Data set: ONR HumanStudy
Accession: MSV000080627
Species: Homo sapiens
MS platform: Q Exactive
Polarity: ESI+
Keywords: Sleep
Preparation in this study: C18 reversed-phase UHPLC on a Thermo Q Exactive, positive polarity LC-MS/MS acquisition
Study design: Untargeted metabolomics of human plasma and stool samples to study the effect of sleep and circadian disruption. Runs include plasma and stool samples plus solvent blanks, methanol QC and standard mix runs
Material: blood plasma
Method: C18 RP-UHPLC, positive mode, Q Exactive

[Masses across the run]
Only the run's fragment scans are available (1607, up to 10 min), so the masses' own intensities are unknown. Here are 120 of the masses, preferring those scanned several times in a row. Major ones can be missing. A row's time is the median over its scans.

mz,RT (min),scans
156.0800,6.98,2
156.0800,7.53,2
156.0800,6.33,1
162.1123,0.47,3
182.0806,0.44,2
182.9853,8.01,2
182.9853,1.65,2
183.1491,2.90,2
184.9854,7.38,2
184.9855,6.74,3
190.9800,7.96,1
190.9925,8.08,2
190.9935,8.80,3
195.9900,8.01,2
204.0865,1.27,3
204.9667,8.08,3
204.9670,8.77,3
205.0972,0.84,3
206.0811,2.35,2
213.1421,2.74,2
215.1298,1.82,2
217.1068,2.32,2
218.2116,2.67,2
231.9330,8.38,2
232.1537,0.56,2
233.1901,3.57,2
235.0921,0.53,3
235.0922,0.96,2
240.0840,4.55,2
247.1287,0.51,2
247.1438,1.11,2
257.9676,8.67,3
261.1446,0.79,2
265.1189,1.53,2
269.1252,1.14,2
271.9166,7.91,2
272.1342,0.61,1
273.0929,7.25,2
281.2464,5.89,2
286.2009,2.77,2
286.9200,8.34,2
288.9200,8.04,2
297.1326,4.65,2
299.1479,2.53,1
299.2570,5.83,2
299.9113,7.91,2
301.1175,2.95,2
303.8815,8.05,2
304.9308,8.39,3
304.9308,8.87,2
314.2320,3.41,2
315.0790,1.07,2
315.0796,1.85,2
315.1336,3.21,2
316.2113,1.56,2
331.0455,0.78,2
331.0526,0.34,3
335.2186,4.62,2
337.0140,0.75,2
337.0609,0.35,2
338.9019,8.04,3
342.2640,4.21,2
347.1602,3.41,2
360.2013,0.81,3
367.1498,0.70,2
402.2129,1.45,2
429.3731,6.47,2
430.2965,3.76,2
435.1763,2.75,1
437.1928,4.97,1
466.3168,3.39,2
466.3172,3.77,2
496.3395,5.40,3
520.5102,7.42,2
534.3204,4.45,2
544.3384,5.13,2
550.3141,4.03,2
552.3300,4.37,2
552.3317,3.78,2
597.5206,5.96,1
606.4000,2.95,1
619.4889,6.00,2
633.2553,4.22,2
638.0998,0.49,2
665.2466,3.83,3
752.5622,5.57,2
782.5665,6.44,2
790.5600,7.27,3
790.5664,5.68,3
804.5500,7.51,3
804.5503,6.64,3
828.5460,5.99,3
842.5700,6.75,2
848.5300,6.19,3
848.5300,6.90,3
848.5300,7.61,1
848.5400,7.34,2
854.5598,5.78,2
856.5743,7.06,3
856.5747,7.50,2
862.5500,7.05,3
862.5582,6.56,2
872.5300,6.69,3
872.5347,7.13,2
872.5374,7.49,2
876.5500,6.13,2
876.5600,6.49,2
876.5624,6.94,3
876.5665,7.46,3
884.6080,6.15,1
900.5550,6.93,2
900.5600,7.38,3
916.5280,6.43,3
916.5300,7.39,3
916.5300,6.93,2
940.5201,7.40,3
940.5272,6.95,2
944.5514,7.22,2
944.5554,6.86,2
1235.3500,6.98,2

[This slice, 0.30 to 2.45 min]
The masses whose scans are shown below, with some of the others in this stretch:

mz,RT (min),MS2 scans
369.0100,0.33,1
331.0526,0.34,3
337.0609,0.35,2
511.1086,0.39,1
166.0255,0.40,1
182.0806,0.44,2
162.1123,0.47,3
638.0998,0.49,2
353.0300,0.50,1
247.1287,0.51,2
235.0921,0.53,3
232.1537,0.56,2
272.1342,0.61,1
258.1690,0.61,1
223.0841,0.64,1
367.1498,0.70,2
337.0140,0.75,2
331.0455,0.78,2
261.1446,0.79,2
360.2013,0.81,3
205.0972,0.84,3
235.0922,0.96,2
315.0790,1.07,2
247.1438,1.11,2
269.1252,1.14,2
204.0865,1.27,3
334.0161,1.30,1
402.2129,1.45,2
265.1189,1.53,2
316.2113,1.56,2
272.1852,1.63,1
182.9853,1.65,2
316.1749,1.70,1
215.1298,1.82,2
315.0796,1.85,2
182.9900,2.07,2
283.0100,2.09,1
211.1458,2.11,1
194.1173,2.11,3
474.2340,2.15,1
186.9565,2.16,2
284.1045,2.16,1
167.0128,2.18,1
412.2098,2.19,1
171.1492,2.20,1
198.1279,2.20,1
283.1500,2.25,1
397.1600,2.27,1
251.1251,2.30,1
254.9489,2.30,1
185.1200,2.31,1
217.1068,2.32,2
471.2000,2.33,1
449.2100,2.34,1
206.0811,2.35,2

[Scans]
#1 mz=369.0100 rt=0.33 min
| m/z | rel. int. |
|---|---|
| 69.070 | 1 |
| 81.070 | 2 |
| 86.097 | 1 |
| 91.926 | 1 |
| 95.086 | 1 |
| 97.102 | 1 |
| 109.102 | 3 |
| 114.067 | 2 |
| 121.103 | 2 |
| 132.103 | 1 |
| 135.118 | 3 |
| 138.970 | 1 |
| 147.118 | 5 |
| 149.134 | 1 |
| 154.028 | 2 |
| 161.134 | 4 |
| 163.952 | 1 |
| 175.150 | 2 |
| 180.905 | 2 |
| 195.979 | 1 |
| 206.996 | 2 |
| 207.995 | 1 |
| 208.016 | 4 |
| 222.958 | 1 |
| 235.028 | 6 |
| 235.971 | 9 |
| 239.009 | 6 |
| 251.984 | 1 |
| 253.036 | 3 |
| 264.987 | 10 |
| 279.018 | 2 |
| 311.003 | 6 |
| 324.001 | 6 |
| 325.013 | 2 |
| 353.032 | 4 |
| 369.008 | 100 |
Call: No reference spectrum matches. No formula scored well. By mass alone: 109.102 C8H13+, 97.102 C7H13+, 95.086 C7H11+, 86.097 C5H12N+, 81.070 C6H9+, 69.070 C5H9+.

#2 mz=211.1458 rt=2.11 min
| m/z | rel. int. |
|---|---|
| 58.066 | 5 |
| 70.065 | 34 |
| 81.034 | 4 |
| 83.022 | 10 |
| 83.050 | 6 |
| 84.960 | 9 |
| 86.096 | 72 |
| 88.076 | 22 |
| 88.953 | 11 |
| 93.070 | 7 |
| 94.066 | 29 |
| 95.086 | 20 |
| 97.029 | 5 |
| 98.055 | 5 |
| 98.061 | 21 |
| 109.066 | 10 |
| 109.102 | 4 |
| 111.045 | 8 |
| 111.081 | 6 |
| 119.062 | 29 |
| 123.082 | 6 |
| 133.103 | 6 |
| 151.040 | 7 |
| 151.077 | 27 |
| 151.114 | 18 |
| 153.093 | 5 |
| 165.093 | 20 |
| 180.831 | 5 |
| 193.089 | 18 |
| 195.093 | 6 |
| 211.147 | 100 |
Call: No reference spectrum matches. No formula scored well. By mass alone: 111.081 C7H11O+, 111.045 C6H7O2+, 109.102 C8H13+, 109.066 C7H9O+, 98.061 C5H8NO+, 97.029 C5H5O2+, 95.086 C7H11+, 94.066 C6H8N+, 93.070 C7H9+, 88.076 C4H10NO+, 86.096 C5H12N+, 83.050 C5H7O+, 81.034 C5H5O+, 70.065 C4H8N+, 58.066 C3H8N+. Possible markers: 86.096 (leucine or isoleucine immonium), 70.065 (proline immonium).

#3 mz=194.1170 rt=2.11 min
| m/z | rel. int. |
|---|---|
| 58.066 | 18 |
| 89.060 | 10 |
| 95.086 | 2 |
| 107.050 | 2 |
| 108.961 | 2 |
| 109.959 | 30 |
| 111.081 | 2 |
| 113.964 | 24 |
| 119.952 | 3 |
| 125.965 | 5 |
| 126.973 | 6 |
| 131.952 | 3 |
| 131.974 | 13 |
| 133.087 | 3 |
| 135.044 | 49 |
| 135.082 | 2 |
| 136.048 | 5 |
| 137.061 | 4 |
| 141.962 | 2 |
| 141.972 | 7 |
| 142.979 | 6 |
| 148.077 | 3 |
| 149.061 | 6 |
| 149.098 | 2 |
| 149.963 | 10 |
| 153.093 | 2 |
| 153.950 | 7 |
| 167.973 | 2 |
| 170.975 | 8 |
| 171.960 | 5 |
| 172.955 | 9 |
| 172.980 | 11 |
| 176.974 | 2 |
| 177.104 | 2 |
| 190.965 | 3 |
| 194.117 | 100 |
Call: The ion is C11H16NO2+.

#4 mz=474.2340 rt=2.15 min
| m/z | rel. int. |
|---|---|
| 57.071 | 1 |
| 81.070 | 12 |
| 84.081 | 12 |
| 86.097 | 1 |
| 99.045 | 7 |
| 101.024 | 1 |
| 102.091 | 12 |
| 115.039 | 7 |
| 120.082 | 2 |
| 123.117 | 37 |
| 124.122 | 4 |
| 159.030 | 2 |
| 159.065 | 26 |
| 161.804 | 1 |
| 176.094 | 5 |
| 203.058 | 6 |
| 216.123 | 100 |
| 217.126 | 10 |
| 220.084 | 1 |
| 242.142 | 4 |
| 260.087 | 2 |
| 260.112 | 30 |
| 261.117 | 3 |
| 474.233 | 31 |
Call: Ion formula probably C22H36NO10+.
Fragment ions:
81.070 C6H9+
84.081 C5H10N+
99.045 C5H7O2+
102.091 C5H12NO+
115.039 C5H7O3+
123.117 C9H15+
159.065 C7H11O4+
216.123 C10H18NO4+
260.112 C11H18NO6+
474.233 precursor

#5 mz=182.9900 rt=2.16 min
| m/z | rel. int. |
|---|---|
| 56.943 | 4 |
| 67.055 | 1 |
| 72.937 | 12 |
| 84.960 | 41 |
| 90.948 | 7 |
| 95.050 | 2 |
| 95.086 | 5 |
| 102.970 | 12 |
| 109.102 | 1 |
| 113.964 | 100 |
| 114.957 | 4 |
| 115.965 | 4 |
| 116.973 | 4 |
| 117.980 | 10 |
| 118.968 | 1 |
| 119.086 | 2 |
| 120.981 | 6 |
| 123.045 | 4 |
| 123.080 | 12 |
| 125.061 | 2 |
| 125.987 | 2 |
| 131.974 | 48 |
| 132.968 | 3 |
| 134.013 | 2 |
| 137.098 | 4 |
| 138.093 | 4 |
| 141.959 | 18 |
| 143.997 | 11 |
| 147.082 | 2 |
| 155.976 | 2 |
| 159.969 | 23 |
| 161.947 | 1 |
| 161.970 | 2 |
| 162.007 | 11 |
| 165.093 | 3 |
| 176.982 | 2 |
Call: Likely inorganic or metal-containing ion.

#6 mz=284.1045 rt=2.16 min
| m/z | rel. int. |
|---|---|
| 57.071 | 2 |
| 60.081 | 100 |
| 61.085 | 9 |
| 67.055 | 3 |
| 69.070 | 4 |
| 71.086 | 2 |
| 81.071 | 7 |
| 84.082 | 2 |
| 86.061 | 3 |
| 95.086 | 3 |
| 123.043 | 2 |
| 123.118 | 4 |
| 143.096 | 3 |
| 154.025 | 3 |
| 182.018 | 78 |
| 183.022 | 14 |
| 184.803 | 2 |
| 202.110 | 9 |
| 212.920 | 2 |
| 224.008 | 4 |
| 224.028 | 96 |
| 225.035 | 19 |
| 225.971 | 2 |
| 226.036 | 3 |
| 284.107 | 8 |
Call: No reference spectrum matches. No formula scored well. By mass alone: 81.071 C6H9+, 60.081 C3H10N+.

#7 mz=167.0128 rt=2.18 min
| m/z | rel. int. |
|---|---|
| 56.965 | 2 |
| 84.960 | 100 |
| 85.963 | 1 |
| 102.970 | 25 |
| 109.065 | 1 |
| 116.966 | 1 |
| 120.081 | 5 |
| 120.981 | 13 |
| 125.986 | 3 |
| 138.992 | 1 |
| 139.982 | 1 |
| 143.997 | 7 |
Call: Likely inorganic or metal-containing ion.

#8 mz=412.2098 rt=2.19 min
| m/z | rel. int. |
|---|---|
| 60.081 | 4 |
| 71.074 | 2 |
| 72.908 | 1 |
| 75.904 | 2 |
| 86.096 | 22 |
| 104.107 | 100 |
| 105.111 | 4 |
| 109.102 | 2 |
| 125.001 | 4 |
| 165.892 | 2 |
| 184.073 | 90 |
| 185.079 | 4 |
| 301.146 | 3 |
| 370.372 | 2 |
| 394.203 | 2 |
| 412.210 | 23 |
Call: Tentatively the lipid LPC 9:1;O (C17H34NO8P, [M+H]+).
Fragment ions:
60.081 C3H10N+
86.096 C5H12N+
104.107 C5H14NO+
184.073 C5H15NO4P+
412.210 precursor

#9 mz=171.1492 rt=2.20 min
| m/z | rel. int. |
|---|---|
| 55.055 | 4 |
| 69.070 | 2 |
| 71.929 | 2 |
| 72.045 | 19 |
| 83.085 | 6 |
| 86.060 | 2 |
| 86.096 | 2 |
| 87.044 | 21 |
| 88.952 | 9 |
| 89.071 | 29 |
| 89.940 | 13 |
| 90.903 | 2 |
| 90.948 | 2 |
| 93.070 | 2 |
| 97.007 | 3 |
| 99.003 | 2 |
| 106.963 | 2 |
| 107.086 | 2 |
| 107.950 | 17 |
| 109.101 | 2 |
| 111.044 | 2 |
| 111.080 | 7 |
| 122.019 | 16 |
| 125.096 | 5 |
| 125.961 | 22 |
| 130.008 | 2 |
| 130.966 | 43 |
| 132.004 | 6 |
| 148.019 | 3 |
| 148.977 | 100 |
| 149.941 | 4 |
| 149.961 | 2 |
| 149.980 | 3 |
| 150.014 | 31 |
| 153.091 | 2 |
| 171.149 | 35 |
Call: Ion formula probably C9H19N2O+. This scan alone may not settle the call. Much of the strong signal is not assigned to this ion.

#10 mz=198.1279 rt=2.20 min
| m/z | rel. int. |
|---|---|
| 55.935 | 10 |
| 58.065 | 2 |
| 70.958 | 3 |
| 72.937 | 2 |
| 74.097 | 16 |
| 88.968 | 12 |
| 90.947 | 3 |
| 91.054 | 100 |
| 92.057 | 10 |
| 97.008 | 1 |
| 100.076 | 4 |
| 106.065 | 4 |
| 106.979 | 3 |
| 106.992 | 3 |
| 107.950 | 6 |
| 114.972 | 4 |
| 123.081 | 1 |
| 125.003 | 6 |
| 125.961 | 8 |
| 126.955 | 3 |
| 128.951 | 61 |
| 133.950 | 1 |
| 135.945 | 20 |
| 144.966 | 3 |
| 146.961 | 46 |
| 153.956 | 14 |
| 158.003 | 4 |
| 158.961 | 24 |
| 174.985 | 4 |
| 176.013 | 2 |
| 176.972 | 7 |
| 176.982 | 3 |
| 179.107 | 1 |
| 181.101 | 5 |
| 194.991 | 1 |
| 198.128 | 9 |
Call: The ion is C14H16N+. Much of the strong signal is not assigned to this ion.

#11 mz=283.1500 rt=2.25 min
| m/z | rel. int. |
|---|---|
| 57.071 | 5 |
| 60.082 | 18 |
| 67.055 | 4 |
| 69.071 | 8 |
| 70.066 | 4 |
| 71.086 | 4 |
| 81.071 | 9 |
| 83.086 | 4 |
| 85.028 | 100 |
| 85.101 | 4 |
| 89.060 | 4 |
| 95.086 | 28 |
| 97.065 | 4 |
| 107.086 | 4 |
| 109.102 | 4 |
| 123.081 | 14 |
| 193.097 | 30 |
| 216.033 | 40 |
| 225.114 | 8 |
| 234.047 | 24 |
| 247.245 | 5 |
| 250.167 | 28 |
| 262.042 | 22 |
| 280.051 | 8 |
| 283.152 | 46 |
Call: Ion formula probably C13H24NaO5+. This scan alone may not settle the call.
Fragment ions:
57.071 C4H9+
67.055 C5H7+
69.071 C5H9+
71.086 C5H11+
81.071 C6H9+
85.028 C4H5O2+
89.060 C4H9O2+
95.086 C7H11+
97.065 C6H9O+
107.086 C8H11+
109.102 C8H13+
123.081 C8H11O+
283.152 precursor

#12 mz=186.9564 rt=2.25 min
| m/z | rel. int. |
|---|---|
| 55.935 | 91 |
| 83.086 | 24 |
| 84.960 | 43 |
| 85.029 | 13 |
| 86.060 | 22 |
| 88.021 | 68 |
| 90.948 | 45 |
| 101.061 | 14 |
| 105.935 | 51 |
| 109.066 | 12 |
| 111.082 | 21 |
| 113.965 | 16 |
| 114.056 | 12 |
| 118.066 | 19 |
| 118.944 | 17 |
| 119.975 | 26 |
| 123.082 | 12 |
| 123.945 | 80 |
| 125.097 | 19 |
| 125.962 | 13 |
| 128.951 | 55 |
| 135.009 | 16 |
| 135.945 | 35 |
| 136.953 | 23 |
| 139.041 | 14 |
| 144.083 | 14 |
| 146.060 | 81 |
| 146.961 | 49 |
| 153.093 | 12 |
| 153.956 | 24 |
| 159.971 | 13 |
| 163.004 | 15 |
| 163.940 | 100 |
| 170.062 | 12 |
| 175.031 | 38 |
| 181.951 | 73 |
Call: Likely inorganic or metal-containing ion.

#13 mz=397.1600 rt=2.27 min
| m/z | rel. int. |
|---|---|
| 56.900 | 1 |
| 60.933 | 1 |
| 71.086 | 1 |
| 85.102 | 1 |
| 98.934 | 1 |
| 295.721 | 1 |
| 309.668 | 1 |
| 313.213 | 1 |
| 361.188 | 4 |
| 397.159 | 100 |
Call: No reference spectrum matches. No formula scored well. By mass alone: 85.102 C6H13+, 71.086 C5H11+.

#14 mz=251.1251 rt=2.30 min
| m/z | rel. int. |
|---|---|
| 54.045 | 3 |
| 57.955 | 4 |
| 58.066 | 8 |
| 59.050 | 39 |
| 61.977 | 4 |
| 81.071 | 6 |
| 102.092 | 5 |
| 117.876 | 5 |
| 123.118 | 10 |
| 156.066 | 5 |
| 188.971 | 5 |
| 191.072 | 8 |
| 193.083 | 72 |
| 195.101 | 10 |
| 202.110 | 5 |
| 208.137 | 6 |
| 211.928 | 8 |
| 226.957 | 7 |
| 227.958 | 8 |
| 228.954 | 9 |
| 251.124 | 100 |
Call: Ion formula probably C12H20NaO4+.
Fragment ions:
59.050 C3H7O+
81.071 C6H9+
193.083 C9H14NaO3+ (loss of C3H6O)
195.101 C11H15O3+
251.124 precursor

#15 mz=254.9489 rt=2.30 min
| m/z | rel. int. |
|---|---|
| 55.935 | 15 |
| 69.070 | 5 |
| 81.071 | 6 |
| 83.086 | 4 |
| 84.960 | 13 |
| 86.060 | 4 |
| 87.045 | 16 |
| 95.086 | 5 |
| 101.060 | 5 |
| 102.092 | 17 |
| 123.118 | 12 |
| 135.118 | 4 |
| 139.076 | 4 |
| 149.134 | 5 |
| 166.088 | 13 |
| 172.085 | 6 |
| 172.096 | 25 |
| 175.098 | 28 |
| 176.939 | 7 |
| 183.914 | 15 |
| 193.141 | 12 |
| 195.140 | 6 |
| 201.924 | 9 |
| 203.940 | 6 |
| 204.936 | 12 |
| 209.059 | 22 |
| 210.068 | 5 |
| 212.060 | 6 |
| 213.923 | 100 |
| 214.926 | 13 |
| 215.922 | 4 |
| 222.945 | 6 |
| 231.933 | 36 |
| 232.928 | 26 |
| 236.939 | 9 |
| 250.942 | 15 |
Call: Ion formula probably C7H6Cl3N2O2+. Much of the strong signal is not assigned to this ion.

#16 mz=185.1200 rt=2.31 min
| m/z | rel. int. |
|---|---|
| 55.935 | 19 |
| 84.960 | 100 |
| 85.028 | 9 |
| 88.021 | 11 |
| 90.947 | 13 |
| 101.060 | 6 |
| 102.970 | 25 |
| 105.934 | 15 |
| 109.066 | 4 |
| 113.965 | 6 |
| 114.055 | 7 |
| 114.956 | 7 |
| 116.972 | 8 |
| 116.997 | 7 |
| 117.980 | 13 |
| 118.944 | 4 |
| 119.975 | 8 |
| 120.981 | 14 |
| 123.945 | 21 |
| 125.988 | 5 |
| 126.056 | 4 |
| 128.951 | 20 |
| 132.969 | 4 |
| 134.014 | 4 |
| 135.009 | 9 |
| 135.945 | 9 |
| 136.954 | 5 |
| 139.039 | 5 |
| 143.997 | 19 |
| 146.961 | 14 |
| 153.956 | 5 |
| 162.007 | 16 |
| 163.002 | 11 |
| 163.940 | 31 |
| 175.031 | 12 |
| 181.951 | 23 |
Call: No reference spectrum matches. No formula scored well.

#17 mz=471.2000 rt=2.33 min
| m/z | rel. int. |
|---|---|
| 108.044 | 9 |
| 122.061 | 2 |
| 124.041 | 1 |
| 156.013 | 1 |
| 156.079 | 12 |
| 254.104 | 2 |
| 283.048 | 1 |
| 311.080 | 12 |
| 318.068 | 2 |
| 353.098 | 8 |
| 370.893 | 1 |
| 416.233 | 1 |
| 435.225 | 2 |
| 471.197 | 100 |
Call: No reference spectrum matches. No formula scored well. Precursor loses HCl to 435.225. By mass alone: 122.061 C7H8NO+.

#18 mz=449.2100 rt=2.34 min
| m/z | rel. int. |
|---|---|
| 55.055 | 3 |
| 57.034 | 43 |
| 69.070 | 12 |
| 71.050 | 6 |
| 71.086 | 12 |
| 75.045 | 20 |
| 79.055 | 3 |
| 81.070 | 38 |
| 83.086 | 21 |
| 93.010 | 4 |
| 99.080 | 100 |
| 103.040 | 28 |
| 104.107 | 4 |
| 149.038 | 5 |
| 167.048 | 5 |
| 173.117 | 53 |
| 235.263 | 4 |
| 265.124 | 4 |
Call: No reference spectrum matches. Ranked ion formulas (unconfirmed): C23H33N2O5S+, score 0.27. By mass alone: 103.040 C4H7O3+, 83.086 C6H11+, 81.070 C6H9+, 75.045 C3H7O2+, 71.086 C5H11+, 71.050 C4H7O+, 69.070 C5H9+, 57.034 C3H5O+.

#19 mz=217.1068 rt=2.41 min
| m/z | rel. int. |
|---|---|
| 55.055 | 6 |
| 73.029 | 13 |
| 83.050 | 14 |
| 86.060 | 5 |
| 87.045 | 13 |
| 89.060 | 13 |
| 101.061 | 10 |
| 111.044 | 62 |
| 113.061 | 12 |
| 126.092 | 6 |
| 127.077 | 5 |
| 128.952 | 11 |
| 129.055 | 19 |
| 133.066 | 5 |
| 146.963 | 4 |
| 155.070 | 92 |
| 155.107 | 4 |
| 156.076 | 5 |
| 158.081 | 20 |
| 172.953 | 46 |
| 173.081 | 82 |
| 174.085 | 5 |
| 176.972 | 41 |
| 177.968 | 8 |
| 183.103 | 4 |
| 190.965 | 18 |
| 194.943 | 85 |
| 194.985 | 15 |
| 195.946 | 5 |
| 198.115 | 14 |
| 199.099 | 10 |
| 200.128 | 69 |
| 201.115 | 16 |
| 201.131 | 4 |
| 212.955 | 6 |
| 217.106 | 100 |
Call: The ion is C10H17O5+. This scan alone may not settle the call.

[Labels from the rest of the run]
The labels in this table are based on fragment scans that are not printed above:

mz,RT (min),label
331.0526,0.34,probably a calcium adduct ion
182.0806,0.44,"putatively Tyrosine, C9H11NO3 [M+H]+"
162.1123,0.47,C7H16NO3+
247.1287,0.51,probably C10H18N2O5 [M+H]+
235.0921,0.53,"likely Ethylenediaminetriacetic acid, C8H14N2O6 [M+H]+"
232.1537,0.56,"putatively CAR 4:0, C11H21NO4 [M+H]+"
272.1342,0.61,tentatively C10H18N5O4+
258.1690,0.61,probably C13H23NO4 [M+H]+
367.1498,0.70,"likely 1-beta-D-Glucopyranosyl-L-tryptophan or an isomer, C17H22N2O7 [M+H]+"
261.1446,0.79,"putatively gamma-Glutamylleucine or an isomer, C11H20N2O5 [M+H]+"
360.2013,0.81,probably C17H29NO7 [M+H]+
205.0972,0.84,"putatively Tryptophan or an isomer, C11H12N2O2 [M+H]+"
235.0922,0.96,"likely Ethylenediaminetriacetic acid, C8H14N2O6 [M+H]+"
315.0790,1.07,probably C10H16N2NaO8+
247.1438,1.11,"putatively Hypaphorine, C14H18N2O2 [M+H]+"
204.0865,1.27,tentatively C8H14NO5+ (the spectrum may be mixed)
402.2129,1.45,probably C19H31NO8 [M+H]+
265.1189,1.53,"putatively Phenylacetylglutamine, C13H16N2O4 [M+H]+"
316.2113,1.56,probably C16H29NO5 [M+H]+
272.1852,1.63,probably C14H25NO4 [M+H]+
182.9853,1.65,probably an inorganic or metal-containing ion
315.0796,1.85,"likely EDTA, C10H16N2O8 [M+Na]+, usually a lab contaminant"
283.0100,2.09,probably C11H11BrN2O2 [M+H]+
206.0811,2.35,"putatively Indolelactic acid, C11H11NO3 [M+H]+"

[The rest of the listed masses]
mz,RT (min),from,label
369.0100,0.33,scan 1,unassigned
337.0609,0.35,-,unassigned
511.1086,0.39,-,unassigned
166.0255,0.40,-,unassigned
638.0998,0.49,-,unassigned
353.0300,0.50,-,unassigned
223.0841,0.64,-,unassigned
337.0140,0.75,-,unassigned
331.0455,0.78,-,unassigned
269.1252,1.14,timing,probably [M+Na]+ of the molecule that gives 247.1438 (putatively Hypaphorine)
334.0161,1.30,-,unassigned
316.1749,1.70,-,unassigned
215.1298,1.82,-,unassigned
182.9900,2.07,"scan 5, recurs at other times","probably an inorganic or metal-containing ion (perhaps background, or a peak's tail)"
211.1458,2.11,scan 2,unassigned
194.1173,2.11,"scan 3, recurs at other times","probably C11H16NO2+ (perhaps background, or a peak's tail)"
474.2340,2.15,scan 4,tentatively C22H36NO10+
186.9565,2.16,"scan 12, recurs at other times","probably an inorganic or metal-containing ion (perhaps background, or a peak's tail)"
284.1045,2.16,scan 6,unassigned
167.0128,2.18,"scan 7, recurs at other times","probably an inorganic or metal-containing ion (perhaps background, or a peak's tail)"
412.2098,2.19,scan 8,"tentatively LPC 9:1;O, C17H34NO8P [M+H]+"
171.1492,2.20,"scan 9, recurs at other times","tentatively C9H19N2O+ (the spectrum may be mixed) (perhaps background, or a peak's tail)"
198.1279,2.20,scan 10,probably C14H16N+ (the spectrum may be mixed)
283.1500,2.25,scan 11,tentatively C13H24NaO5+
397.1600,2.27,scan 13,unassigned
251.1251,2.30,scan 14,tentatively C12H20NaO4+
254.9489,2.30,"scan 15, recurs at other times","tentatively C7H6Cl3N2O2+ (the spectrum may be mixed) (perhaps background, or a peak's tail)"
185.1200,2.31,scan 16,unassigned
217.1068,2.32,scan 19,probably C10H17O5+
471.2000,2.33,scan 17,unassigned
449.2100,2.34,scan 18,unassigned

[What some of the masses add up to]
- At 1.11 min, 2 masses probably come from one molecule, putatively Hypaphorine (C14H18N2O2): 247.1438 [M+H]+ and 269.1252 [M+Na]+.